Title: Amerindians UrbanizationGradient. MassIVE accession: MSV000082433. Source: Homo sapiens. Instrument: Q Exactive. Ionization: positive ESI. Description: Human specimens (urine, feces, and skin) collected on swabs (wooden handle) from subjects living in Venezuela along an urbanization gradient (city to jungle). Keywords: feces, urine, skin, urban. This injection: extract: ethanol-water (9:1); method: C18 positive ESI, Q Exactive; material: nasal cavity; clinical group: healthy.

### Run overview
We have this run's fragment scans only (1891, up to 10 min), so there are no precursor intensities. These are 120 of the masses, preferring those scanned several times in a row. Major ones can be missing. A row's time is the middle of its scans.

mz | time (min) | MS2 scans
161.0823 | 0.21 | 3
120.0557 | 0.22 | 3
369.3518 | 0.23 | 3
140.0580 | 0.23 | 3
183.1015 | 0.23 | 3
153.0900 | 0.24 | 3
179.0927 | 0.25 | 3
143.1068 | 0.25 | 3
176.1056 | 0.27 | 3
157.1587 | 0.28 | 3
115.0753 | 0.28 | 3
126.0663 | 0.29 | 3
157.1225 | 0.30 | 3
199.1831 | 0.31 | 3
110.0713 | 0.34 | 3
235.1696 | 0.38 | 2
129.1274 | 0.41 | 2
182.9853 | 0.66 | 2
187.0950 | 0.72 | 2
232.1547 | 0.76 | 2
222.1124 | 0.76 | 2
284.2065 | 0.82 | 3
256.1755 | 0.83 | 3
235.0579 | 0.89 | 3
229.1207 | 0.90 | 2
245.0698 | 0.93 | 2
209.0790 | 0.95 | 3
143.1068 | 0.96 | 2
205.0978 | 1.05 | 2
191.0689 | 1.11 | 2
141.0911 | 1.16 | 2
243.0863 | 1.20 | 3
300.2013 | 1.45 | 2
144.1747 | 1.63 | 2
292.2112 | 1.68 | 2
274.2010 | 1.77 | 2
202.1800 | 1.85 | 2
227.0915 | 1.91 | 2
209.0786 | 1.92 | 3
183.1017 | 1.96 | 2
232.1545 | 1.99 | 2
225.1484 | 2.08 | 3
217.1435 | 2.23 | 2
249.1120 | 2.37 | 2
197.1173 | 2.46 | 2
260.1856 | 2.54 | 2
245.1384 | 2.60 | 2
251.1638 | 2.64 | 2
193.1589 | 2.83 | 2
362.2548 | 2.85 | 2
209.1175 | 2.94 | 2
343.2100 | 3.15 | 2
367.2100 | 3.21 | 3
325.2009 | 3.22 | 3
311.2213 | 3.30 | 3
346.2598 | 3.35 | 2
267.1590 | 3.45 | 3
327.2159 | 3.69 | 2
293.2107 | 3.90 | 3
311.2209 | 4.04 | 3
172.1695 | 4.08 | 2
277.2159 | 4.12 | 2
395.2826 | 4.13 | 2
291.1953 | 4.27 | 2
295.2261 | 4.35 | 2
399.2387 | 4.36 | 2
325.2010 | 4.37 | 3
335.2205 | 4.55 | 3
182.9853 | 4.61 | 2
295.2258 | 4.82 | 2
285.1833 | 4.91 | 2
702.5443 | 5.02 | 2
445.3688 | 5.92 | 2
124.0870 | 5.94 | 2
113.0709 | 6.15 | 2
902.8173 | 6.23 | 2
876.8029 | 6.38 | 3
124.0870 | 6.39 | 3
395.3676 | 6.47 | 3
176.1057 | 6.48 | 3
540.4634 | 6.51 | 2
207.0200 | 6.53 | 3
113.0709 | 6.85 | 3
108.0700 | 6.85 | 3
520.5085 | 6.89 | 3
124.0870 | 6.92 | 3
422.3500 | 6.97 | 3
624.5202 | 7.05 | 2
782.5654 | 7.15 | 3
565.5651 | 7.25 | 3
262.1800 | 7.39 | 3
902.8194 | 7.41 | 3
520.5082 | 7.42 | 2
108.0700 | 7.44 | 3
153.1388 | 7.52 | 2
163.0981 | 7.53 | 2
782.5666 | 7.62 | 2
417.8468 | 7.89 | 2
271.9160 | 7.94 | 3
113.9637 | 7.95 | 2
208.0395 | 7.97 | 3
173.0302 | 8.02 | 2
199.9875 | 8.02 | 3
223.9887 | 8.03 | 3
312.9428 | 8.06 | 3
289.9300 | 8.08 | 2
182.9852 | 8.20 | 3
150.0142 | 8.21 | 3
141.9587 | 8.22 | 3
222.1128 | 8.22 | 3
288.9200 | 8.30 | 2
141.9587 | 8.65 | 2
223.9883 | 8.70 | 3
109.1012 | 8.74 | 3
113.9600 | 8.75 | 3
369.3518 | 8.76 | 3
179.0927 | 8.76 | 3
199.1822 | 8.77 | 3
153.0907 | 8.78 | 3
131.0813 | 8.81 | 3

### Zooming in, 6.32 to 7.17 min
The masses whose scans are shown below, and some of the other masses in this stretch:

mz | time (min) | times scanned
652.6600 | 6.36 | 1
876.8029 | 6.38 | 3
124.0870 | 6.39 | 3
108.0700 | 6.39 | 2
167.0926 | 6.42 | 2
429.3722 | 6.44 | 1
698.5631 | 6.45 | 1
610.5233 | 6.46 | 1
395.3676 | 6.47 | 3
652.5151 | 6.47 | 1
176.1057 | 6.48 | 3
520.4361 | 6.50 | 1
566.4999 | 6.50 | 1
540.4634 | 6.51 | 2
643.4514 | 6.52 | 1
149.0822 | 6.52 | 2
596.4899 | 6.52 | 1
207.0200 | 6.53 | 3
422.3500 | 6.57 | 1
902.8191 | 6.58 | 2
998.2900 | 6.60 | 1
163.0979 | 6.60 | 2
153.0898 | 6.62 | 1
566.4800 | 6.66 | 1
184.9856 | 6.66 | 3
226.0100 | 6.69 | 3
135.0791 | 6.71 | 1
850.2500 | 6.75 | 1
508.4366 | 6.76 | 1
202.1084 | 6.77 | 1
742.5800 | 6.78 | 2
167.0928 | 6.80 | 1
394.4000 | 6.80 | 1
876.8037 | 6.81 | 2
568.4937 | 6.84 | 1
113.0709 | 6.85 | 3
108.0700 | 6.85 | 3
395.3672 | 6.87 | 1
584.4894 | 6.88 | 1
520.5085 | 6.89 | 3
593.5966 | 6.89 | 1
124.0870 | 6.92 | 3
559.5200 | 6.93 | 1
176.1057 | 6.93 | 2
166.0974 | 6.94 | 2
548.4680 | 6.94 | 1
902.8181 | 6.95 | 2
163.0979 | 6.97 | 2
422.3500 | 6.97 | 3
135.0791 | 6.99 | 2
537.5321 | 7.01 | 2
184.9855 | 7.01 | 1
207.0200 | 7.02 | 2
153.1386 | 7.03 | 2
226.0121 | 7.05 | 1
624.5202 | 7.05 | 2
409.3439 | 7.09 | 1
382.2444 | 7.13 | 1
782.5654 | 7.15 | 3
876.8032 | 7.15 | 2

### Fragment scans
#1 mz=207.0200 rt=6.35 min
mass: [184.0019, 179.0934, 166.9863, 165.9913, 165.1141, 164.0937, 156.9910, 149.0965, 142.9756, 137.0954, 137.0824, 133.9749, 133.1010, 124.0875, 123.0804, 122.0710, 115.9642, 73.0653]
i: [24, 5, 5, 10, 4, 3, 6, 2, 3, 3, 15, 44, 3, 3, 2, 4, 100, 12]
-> Unassigned.

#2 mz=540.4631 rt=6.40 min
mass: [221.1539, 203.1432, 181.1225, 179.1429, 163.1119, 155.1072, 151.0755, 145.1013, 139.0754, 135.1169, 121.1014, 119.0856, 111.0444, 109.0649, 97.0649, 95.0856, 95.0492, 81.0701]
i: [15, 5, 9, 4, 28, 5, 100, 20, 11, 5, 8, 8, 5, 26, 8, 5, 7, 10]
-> Best ion formula, uncertain: C32H62NO5+. This ion alone may not settle the call. (p = 0.70).
Peak assignments:
  81.0701: C6H9+
  95.0492: C6H7O+
  95.0856: C7H11+
  97.0649: C6H9O+
  109.0649: C7H9O+
  111.0444: C6H7O2+
  119.0856: C9H11+
  135.1169: C10H15+
  139.0754: C8H11O2+
  145.1013: C11H13+
  151.0755: C9H11O2+
  155.1072: C9H15O2+
  163.1119: C11H15O+
  179.1429: C12H19O+
  181.1225: C11H17O2+
  203.1432: C14H19O+
  221.1539: C14H21O2+

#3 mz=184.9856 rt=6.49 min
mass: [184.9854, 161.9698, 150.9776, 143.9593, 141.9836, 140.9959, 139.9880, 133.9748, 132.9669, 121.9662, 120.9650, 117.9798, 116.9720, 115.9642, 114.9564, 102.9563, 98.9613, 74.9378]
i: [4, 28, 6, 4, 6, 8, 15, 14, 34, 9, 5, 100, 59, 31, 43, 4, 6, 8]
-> Likely inorganic or metal-containing ion. (p = 0.80)

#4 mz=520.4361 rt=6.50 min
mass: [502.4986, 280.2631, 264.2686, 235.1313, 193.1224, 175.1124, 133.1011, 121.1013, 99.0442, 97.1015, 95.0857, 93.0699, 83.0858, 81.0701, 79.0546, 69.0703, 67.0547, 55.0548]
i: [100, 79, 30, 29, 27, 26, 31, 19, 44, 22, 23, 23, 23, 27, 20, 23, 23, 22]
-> Best ion formula, uncertain: C32H58NO4+. This ion alone may not settle the call. (p = 0.67).
Peak assignments:
  55.0548: C4H7+
  67.0547: C5H7+
  69.0703: C5H9+
  79.0546: C6H7+
  81.0701: C6H9+
  83.0858: C6H11+
  93.0699: C7H9+
  95.0857: C7H11+
  97.1015: C7H13+
  99.0442: C5H7O2+
  133.1011: C10H13+
  175.1124: C12H15O+
  193.1224: C12H17O2+
  264.2686: C18H34N+
  280.2631: C18H34NO+

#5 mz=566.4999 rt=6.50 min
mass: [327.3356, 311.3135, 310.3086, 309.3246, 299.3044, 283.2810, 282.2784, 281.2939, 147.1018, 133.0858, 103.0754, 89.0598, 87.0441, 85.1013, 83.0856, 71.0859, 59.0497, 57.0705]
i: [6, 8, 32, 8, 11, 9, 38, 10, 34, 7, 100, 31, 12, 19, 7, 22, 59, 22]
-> Best ion formula, uncertain: C31H68NO7+. (p = 0.57).
Peak assignments:
  57.0705: C4H9+
  59.0497: C3H7O+
  71.0859: C5H11+
  83.0856: C6H11+
  85.1013: C6H13+
  87.0441: C4H7O2+
  103.0754: C5H11O2+
  147.1018: C7H15O3+
  282.2784: C18H36NO+

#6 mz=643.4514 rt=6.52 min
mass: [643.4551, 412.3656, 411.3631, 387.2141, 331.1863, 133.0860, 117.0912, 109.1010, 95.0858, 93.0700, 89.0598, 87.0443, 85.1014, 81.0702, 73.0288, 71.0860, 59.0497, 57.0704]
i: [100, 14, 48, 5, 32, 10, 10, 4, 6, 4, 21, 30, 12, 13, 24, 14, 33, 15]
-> By mass alone: 117.0912 C6H13O2+, 109.1010 C8H13+, 95.0858 C7H11+, 93.0700 C7H9+, 89.0598 C4H9O2+, 87.0443 C4H7O2+, 85.1014 C6H13+, 81.0702 C6H9+, 73.0288 C3H5O2+, 71.0860 C5H11+, 59.0497 C3H7O+, 57.0704 C4H9+.

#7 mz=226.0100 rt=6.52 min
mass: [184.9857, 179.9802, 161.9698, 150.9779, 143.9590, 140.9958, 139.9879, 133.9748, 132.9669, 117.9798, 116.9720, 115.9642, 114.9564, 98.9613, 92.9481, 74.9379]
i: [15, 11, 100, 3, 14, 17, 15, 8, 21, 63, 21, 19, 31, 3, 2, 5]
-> Likely inorganic or metal-containing ion. (p = 0.80)

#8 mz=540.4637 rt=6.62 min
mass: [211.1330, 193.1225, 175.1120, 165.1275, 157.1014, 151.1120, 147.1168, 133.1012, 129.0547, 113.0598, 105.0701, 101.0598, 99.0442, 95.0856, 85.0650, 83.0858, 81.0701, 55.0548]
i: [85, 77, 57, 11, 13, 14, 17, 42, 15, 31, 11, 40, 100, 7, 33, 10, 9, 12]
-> Best ion formula, uncertain: C32H62NO5+. (p = 0.58).
Peak assignments:
  55.0548: C4H7+
  81.0701: C6H9+
  83.0858: C6H11+
  85.0650: C5H9O+
  95.0856: C7H11+
  99.0442: C5H7O2+
  101.0598: C5H9O2+
  105.0701: C8H9+
  113.0598: C6H9O2+
  129.0547: C6H9O3+
  133.1012: C10H13+
  147.1168: C11H15+
  151.1120: C10H15O+
  157.1014: C12H13+
  165.1275: C11H17O+
  175.1120: C12H15O+
  193.1225: C12H17O2+
  211.1330: C12H19O3+

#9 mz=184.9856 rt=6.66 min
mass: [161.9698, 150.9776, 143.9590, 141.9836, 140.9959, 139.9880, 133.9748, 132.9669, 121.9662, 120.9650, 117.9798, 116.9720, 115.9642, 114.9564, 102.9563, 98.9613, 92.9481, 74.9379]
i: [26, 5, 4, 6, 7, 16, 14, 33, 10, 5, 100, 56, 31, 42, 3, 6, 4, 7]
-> Likely inorganic or metal-containing ion. (p = 0.80)

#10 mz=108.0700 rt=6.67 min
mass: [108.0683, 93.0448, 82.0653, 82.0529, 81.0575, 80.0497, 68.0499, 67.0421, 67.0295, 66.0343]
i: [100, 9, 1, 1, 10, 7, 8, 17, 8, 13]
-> By mass alone: 93.0448 C5H5N2+, 80.0497 C5H6N+, 68.0499 C4H6N+, 67.0295 C3H3N2+, 66.0343 C4H4N+.

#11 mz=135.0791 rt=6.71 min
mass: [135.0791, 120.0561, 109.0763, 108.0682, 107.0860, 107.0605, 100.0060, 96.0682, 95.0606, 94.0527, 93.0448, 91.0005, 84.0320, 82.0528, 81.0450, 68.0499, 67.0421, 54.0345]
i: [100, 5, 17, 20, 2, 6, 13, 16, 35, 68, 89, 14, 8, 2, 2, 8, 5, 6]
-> Precursor loses HCN to 108.0682. By mass alone: 107.0605 C6H7N2+, 95.0606 C5H7N2+, 93.0448 C5H5N2+, 68.0499 C4H6N+.

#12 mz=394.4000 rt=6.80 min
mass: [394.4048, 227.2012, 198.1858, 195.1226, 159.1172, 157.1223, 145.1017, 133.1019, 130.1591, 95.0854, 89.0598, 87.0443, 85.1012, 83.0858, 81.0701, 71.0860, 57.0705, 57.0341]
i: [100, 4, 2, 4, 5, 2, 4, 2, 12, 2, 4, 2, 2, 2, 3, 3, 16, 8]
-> By mass alone: 159.1172 C12H15+, 145.1017 C11H13+, 133.1019 C10H13+, 130.1591 C8H20N+, 95.0854 C7H11+, 89.0598 C4H9O2+, 87.0443 C4H7O2+, 85.1012 C6H13+, 83.0858 C6H11+, 81.0701 C6H9+, 71.0860 C5H11+, 57.0705 C4H9+, 57.0341 C3H5O+.

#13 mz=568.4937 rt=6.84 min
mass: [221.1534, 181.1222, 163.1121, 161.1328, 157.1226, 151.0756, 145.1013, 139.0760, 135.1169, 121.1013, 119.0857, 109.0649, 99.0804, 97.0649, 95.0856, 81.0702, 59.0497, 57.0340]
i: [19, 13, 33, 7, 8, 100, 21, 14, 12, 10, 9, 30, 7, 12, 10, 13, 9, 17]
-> Ion C34H66NO5+; neutral C34H62O5, RDBE 4; structure open.
Peak assignments:
  57.0340: C3H5O+
  59.0497: C3H7O+
  81.0702: C6H9+
  95.0856: C7H11+
  97.0649: C6H9O+
  99.0804: C6H11O+
  109.0649: C7H9O+
  119.0857: C9H11+
  135.1169: C10H15+
  139.0760: C8H11O2+
  145.1013: C11H13+
  151.0756: C9H11O2+
  157.1226: C9H17O2+
  161.1328: C12H17+
  163.1121: C11H15O+
  181.1222: C11H17O2+
  221.1534: C14H21O2+

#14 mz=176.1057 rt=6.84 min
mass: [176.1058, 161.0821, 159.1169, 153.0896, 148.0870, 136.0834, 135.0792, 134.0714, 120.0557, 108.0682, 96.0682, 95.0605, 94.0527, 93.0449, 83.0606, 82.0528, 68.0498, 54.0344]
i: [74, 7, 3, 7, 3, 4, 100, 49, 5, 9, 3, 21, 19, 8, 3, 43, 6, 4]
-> By mass alone: 134.0714 C7H8N3+, 120.0557 C6H6N3+, 68.0498 C4H6N+.

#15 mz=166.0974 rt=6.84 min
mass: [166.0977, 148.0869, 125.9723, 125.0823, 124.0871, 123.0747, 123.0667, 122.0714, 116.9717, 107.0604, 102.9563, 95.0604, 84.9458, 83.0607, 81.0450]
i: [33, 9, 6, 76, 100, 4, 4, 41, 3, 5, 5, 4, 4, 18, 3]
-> Likely formula C8H11N3O ([M+H]+, ion C8H12N3O+). (p = 0.88).
Chance of each structure for C8H11N3O [M+H]+:
  N-[(2-methylpyrimidin-4-yl)methyl]acetamide, CC(=O)NCc1ccnc(C)n1, p=5%
  CC(=O)Cc1cnc(C)nc1N (in silico), p=5%
  Cc1ncc(CCC=O)c(N)n1 (in silico), p=3%
  none of these, p=87%
Peak assignments:
  83.0607: C4H7N2+ (C4H5NO lost)
  107.0604: C6H7N2+ (C2H5NO lost)
  122.0714: C6H8N3+ (C2H4O lost)
  124.0871: C6H10N3+ (C2H2O lost)
  148.0869: C8H10N3+ (H2O lost)
  166.0977: C8H12N3O+ precursor

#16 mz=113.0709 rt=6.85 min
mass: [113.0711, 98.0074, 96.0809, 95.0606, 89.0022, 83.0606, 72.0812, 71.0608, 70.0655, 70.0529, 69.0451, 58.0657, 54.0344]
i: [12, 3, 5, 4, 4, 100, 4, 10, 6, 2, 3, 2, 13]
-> Likely formula C5H8N2O ([M+H]+, ion C5H9N2O+). (p = 0.77).
Peak assignments:
  54.0344: C3H4N+ (C2H5NO lost)
  70.0655: C4H8N+ (HNCO lost)
  71.0608: C3H7N2+ (C2H2O lost)
  83.0606: C4H7N2+ (CH2O lost)
  95.0606: C5H7N2+ (H2O lost)
  113.0711: C5H9N2O+ precursor

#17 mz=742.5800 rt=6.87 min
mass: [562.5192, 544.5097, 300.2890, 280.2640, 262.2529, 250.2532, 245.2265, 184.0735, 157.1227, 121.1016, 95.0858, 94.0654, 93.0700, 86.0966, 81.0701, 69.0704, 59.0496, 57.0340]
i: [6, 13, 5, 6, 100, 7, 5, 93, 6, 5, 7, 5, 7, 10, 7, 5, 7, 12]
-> By mass alone: 157.1227 C9H17O2+, 95.0858 C7H11+, 94.0654 C6H8N+, 93.0700 C7H9+, 86.0966 C5H12N+, 81.0701 C6H9+, 59.0496 C3H7O+, 57.0340 C3H5O+.

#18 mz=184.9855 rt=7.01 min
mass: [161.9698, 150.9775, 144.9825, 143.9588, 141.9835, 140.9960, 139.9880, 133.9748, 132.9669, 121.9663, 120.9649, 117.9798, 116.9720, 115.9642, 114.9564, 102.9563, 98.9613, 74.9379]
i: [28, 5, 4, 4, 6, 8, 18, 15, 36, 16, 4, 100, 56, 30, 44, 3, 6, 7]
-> Likely inorganic or metal-containing ion. (p = 0.80)

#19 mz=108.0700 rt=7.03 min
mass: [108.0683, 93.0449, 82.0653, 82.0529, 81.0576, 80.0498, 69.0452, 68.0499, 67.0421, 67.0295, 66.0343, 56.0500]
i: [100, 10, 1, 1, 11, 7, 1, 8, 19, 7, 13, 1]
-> By mass alone: 93.0449 C5H5N2+, 80.0498 C5H6N+, 68.0499 C4H6N+, 67.0295 C3H3N2+, 66.0343 C4H4N+.

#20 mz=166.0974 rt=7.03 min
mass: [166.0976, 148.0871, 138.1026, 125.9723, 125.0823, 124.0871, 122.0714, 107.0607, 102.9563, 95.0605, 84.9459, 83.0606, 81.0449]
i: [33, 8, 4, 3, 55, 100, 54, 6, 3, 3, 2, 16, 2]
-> Likely formula C8H11N3O ([M+H]+, ion C8H12N3O+). (p = 0.89).
Chance of each structure for C8H11N3O [M+H]+:
  N-[(2-methylpyrimidin-4-yl)methyl]acetamide, CC(=O)NCc1ccnc(C)n1, p=5%
  CC(=O)Cc1cnc(C)nc1N (in silico), p=5%
  Cc1ncc(CCC=O)c(N)n1 (in silico), p=3%
  none of these, p=87%
Peak assignments:
  83.0606: C4H7N2+ (C4H5NO lost)
  107.0607: C6H7N2+ (C2H5NO lost)
  122.0714: C6H8N3+ (C2H4O lost)
  124.0871: C6H10N3+ (C2H2O lost)
  148.0871: C8H10N3+ (H2O lost)
  166.0976: C8H12N3O+ precursor

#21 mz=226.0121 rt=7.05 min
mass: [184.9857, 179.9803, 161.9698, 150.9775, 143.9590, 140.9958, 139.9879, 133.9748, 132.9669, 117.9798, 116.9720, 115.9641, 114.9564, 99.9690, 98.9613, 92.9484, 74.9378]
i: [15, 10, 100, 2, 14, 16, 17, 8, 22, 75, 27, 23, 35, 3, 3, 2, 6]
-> Likely inorganic or metal-containing ion. (p = 0.80)

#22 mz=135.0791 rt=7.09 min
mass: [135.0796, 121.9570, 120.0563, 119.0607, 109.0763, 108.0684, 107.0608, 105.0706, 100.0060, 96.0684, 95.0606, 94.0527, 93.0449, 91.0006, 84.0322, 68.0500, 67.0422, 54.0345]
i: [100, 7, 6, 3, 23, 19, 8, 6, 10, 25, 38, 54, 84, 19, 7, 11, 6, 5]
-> Precursor loses HCN to 108.0684. By mass alone: 107.0608 C6H7N2+, 95.0606 C5H7N2+, 93.0449 C5H5N2+, 68.0500 C4H6N+.

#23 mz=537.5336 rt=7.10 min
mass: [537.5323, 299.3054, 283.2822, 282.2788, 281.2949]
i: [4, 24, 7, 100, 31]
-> [M+H]+ of C34H68N2O2; a weak lead is N-[2-(hexadecanoylamino)ethyl]hexadecanamide, CCCCCCCCCCCCCCCC(=O)NCCNC(=O)CCCCCCCCCCCCCCC or something close to it. (p = 0.68). Class: Fatty Acyls.
Peak assignments:
  281.2949: C18H37N2+
  282.2788: C18H36NO+
  299.3054: C18H39N2O+
  537.5323: C34H69N2O2+ precursor

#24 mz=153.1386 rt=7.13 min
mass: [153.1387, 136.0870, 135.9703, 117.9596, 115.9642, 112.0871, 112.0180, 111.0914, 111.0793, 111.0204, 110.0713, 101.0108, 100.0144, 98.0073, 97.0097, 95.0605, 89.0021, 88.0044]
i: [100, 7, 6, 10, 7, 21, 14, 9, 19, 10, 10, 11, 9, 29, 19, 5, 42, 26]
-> Ion formula C9H17N2+; adduct and structure open. This ion alone may not settle the call. Much of the strong signal is not assigned to this ion.

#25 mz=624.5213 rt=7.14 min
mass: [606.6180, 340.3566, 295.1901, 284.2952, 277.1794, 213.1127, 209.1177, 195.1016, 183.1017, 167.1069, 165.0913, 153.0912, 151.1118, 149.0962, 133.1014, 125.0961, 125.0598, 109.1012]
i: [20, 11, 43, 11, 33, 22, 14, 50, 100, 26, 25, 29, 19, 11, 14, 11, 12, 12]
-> Best ion formula, uncertain: C37H70NO6+. (p = 0.52).
Peak assignments:
  109.1012: C8H13+
  125.0598: C7H9O2+
  125.0961: C8H13O+
  133.1014: C10H13+
  149.0962: C10H13O+
  151.1118: C10H15O+
  153.0912: C9H13O2+
  165.0913: C10H13O2+
  167.1069: C10H15O2+
  183.1017: C10H15O3+
  195.1016: C11H15O3+
  209.1177: C12H17O3+
  213.1127: C11H17O4+
  277.1794: C17H25O3+
  284.2952: C18H38NO+
  295.1901: C17H27O4+
  340.3566: C22H46NO+

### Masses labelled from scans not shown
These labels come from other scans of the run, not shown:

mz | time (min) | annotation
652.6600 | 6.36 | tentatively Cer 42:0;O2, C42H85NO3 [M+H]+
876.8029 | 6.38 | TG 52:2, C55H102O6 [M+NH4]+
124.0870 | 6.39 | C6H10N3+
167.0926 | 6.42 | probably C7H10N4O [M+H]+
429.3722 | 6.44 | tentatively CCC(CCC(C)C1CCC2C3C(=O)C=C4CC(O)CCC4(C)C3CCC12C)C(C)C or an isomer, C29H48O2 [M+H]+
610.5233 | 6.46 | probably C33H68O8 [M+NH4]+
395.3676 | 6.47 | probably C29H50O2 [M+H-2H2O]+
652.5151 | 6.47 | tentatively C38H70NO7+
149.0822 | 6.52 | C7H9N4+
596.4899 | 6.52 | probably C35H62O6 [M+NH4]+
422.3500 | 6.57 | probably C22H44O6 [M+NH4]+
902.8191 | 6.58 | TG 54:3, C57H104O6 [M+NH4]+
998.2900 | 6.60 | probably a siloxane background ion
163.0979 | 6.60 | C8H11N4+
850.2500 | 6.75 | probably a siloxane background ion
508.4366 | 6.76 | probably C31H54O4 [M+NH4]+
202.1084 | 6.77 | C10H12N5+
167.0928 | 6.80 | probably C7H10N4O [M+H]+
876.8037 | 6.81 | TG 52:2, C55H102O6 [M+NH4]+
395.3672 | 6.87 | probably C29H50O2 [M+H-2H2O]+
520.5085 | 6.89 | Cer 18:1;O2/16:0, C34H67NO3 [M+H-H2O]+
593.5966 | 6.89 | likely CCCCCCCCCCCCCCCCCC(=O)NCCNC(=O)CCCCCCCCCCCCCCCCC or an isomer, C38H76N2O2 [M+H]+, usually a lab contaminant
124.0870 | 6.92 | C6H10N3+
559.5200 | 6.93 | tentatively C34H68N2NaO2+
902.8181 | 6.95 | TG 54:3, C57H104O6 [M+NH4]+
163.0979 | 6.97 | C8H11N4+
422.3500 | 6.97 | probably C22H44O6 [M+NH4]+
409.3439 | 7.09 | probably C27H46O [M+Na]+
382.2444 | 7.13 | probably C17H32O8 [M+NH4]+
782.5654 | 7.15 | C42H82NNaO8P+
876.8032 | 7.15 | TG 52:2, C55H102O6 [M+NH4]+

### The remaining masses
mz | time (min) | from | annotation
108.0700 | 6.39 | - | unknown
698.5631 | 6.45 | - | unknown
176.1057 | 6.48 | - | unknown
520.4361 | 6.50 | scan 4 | tentatively C32H58NO4+
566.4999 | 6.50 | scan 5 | tentatively C31H68NO7+
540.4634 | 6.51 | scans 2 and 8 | tentatively C32H62NO5+
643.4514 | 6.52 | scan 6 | unknown
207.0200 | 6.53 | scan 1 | unknown
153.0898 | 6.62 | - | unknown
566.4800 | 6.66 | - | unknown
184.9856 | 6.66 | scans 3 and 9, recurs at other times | probably an inorganic or metal-containing ion (perhaps background, or a peak's tail)
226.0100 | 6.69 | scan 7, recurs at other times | probably an inorganic or metal-containing ion (perhaps background, or a peak's tail)
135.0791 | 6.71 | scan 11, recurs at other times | unknown (perhaps background, or a peak's tail)
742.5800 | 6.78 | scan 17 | unknown
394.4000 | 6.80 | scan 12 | unknown
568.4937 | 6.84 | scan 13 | C34H66NO5+
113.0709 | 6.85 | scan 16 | probably C5H8N2O [M+H]+
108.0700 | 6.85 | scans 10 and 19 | unknown
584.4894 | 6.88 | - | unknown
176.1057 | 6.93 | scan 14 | unknown
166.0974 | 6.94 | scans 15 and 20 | probably C8H11N3O [M+H]+
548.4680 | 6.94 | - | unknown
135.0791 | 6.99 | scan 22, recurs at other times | unknown (perhaps background, or a peak's tail)
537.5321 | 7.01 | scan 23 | tentatively N-[2-(hexadecanoylamino)ethyl]hexadecanamide or an isomer, C34H68N2O2 [M+H]+, usually a lab contaminant
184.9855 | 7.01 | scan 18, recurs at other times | probably an inorganic or metal-containing ion (perhaps background, or a peak's tail)
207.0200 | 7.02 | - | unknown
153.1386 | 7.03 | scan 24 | probably C9H17N2+ (the spectrum may be mixed)
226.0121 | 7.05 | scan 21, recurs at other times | probably an inorganic or metal-containing ion (perhaps background, or a peak's tail)
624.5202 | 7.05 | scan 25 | tentatively C37H70NO6+